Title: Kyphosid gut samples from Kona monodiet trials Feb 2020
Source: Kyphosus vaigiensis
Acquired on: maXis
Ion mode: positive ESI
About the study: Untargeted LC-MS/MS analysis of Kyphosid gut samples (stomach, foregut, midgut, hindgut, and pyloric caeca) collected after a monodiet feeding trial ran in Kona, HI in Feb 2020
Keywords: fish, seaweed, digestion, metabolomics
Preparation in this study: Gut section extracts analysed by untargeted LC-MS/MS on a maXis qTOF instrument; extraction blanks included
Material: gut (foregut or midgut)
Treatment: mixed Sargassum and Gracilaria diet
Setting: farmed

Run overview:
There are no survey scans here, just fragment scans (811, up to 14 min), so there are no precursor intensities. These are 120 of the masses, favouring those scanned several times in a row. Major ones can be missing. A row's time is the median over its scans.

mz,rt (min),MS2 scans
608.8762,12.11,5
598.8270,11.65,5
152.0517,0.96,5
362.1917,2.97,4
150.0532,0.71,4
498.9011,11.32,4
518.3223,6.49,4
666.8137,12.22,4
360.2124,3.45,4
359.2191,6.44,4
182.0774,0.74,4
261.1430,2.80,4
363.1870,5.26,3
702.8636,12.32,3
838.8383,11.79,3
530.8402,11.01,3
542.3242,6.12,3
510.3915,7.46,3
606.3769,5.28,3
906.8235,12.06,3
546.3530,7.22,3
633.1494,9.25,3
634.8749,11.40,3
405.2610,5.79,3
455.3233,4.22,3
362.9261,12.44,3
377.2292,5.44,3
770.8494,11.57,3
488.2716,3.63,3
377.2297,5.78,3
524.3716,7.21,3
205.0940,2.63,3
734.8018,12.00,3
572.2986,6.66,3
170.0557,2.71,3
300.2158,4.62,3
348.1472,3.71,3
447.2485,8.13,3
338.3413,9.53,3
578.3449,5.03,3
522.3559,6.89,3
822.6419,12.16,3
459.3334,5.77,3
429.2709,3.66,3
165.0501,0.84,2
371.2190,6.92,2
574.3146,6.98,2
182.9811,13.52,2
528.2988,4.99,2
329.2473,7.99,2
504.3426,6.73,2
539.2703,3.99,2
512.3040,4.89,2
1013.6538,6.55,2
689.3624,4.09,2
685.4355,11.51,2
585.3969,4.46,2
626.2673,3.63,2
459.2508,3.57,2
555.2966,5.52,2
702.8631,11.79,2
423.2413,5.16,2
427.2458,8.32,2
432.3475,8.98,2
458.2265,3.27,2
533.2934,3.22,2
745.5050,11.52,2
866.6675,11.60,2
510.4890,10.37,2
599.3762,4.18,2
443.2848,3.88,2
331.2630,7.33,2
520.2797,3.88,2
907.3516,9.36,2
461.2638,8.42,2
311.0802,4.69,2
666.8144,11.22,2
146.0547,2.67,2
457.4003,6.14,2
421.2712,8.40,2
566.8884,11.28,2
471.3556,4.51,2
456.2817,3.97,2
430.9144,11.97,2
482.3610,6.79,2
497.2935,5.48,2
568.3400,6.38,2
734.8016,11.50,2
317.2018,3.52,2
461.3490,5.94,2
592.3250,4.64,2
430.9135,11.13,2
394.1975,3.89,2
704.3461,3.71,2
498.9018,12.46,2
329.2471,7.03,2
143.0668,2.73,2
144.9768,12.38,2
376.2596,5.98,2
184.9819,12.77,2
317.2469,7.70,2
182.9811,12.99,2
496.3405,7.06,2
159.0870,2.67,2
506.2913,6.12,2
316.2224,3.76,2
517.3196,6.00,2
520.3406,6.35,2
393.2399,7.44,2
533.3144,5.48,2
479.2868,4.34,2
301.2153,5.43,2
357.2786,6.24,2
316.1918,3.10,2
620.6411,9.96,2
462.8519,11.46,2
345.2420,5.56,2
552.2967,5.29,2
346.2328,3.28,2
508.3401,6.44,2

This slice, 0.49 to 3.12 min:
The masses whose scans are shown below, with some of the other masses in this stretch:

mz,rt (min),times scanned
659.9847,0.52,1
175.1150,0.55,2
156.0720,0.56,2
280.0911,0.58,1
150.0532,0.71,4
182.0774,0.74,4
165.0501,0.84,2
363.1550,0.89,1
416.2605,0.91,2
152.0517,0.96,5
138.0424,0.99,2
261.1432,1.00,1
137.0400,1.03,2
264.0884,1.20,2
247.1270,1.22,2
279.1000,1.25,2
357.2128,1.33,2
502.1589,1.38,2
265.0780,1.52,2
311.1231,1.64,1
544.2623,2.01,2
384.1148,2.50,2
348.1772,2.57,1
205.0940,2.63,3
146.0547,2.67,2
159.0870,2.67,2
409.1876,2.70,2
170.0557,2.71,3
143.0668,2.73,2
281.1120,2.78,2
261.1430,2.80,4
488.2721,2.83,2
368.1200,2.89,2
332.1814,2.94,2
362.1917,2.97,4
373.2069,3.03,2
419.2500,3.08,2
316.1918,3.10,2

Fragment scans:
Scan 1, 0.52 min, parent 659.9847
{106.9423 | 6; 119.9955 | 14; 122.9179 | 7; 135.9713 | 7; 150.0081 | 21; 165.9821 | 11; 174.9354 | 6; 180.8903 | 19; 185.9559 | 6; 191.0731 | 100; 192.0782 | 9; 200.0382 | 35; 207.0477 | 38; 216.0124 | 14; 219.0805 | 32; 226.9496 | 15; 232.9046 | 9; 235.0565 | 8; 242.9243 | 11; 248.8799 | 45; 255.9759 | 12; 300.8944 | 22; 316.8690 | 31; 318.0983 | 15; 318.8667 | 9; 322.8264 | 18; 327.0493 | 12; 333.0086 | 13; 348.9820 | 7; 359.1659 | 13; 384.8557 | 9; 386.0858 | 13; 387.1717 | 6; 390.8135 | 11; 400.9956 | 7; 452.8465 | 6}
Reads as inorganic or metal-containing ion. This scan alone may not settle the call.

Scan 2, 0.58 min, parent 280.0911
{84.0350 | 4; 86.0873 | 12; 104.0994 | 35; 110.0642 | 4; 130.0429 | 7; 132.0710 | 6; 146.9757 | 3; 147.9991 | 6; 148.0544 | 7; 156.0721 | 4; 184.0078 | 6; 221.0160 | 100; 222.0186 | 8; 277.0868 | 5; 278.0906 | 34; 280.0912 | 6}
The ion is C8H20NNaO6P+. This scan alone may not settle the call. Some main peaks are unassigned, so the spectrum may be mixed.

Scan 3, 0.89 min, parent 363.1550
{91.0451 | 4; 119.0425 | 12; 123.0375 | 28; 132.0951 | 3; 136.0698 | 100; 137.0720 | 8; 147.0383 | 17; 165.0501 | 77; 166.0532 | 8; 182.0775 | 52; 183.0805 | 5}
The ion is C18H23N2O6+. This scan alone may not settle the call. Some main peaks are unassigned, so the spectrum may be mixed.

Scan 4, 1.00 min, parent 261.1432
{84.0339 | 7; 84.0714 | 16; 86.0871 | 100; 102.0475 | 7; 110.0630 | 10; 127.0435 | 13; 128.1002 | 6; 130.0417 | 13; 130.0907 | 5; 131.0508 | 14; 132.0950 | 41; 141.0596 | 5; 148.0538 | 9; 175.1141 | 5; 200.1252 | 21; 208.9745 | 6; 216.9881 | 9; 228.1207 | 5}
Ion formula probably C11H21N2O5+. This scan alone may not settle the call. Some main peaks are unassigned, so the spectrum may be mixed.

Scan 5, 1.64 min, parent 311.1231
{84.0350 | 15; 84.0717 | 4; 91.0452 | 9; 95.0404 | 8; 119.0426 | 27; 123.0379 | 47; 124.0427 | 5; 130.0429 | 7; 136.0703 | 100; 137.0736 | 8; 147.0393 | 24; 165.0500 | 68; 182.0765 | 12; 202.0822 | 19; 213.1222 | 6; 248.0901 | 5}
Ion formula probably C14H19N2O6+. This scan alone may not settle the call. Some main peaks are unassigned, so the spectrum may be mixed.

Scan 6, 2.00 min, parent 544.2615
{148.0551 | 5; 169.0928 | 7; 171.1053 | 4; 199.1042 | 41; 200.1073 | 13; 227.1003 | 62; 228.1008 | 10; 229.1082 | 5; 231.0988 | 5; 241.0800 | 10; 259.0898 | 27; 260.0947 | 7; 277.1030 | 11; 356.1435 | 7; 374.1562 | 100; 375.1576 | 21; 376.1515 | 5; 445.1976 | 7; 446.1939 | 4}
Tentatively CC(NC(=O)C(N)C(C)C)C(=O)N1CCCC1C(=O)NC(CCC(=O)O)C(=O)NC(CCC(=O)O)C(=O)O or a related isomer (C23H37N5O10, [M+H]+). Likely class: Polypeptides.
Candidates for C23H37N5O10 [M+H]+, with the chance of each:
  CC(NC(=O)C(N)C(C)C)C(=O)N1CCCC1C(=O)NC(CCC(=O)O)C(=O)NC(CCC(=O)O)C(=O)O: 0.36
  CC(N)C(=O)NC(C(=O)N1CCCC1C(=O)NC(CCC(=O)O)C(=O)NC(CCC(=O)O)C(=O)O)C(C)C (in silico): 0.04
  something else: 0.60
Assigned peaks:
  374.1562 = C15H24N3O8+
  356.1435 = C15H22N3O7+
  277.1030 = C10H17N2O7+
  231.0988 = C9H15N2O5+
  199.1042 = C4H15N4O5+

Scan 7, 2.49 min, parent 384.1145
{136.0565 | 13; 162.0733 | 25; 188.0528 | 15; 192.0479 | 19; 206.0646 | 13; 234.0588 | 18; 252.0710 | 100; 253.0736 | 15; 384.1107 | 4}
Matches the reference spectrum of S-N6-succinyladenosine. Formula C14H17N5O8, ion [M+H]+, structure O=C(O)CC(Nc1ncnc2c1ncn2C1OC(CO)C(O)C1O)C(=O)O. Isomers are not excluded.
Assigned peaks:
  384.1107 = precursor
  252.0710 = C8H14NO8+
  234.0588 = C6H10N4O6+•

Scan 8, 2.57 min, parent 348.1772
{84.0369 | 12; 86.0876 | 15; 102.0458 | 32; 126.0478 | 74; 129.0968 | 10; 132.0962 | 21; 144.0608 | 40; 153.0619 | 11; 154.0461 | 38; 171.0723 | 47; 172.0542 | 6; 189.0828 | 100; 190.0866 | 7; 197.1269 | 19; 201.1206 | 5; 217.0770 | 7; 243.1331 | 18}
Ion formula probably C14H26N3O7+. This scan alone may not settle the call.

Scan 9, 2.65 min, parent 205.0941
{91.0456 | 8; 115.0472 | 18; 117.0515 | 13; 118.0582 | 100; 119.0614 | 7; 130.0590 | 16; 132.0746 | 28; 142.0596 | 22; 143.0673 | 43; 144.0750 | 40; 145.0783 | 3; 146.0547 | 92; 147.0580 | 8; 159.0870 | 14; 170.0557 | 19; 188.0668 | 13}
Neutral losses: NH3 to 188.0668, H2O + NH3 to 170.0557.

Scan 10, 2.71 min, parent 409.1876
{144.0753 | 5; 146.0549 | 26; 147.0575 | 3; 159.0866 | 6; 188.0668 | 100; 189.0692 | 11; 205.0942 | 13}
The ion is C22H25N4O4+. Likely class: Indoles and derivatives.
Assigned peaks:
  205.0942 = C6H13N4O4+
  188.0668 = C6H10N3O4+

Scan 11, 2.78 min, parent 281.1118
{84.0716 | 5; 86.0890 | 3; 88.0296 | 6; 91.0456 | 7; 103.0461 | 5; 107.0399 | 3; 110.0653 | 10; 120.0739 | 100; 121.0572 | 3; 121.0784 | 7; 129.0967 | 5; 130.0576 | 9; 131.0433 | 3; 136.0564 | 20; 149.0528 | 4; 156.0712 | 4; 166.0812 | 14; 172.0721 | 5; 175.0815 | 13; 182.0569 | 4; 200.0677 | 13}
Ion formula probably C13H17N2O5+. This scan alone may not settle the call. Some main peaks are unassigned, so the spectrum may be mixed.

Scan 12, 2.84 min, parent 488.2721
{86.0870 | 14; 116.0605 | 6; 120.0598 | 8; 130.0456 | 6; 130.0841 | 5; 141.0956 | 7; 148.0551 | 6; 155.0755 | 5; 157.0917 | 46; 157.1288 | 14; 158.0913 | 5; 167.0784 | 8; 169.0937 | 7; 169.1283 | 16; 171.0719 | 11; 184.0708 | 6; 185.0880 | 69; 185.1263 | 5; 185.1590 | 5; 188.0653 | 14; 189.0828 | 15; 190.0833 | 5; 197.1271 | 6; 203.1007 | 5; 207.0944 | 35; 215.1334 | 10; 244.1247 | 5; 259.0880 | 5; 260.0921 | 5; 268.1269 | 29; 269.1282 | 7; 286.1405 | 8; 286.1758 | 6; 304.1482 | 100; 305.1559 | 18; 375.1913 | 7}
Ion C21H38N5O8+, likely [M+H]+ of C21H37N5O8; structure open.

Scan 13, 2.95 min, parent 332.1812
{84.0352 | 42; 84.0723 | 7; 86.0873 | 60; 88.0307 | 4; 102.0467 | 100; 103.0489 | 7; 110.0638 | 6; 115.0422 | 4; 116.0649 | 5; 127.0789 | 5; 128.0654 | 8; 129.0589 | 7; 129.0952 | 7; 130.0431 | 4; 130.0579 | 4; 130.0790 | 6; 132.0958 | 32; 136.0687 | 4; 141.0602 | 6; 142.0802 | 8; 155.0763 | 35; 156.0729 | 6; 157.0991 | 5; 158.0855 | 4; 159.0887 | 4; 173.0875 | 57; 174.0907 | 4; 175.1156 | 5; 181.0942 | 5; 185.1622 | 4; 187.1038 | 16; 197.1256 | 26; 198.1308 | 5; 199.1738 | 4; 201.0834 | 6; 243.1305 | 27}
Ion formula probably C14H26N3O6+. This scan alone may not settle the call. Some main peaks are unassigned, so the spectrum may be mixed.

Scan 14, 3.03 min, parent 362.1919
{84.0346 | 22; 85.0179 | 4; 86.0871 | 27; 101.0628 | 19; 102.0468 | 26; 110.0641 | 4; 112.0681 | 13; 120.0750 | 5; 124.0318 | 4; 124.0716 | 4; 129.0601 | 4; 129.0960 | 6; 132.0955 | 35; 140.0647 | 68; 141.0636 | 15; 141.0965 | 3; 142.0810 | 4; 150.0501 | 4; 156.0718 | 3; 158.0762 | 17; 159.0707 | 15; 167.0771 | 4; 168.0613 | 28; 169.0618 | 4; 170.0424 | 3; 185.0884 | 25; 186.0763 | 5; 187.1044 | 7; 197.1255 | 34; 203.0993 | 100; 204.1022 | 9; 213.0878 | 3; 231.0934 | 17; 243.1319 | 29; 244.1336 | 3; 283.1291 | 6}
The ion is C15H28N3O7+. This scan alone may not settle the call. Some main peaks are unassigned, so the spectrum may be mixed.

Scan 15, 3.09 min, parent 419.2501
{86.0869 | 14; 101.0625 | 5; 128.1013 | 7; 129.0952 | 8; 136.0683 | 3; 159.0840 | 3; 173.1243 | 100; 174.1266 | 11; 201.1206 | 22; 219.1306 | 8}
Ion formula probably C18H35N4O7+. This scan alone may not settle the call.

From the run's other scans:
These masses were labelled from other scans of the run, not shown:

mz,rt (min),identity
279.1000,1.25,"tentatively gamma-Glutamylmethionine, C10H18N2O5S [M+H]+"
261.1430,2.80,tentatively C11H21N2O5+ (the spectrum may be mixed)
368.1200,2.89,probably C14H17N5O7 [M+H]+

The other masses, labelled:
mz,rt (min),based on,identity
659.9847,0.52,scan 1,probably an inorganic or metal-containing ion
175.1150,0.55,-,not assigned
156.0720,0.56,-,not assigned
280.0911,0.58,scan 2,probably C8H20NNaO6P+ (the spectrum may be mixed)
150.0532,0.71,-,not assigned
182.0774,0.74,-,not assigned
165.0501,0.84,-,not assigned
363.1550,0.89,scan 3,probably C18H23N2O6+ (the spectrum may be mixed)
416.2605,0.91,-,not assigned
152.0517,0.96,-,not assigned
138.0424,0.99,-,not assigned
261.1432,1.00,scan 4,tentatively C11H21N2O5+ (the spectrum may be mixed)
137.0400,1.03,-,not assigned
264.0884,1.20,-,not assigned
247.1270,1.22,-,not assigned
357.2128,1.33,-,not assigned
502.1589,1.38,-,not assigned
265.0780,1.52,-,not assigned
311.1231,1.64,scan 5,tentatively C14H19N2O6+ (the spectrum may be mixed)
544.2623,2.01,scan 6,"tentatively CC(NC(=O)C(N)C(C)C)C(=O)N1CCCC1C(=O)NC(CCC(=O)O)C(=O)NC(CCC(=O)O)C(=O)O or an isomer, C23H37N5O10 [M+H]+"
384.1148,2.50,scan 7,"putatively S-N6-succinyladenosine, C14H17N5O8 [M+H]+"
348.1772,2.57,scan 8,tentatively C14H26N3O7+
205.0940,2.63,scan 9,not assigned
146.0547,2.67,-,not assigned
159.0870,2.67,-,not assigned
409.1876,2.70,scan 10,C22H25N4O4+
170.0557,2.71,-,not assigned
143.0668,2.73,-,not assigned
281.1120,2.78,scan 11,tentatively C13H17N2O5+ (the spectrum may be mixed)
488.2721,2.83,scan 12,probably C21H37N5O8 [M+H]+
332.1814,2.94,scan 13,tentatively C14H26N3O6+ (the spectrum may be mixed)
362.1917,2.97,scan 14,probably C15H28N3O7+ (the spectrum may be mixed)
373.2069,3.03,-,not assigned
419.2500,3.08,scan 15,tentatively C18H35N4O7+
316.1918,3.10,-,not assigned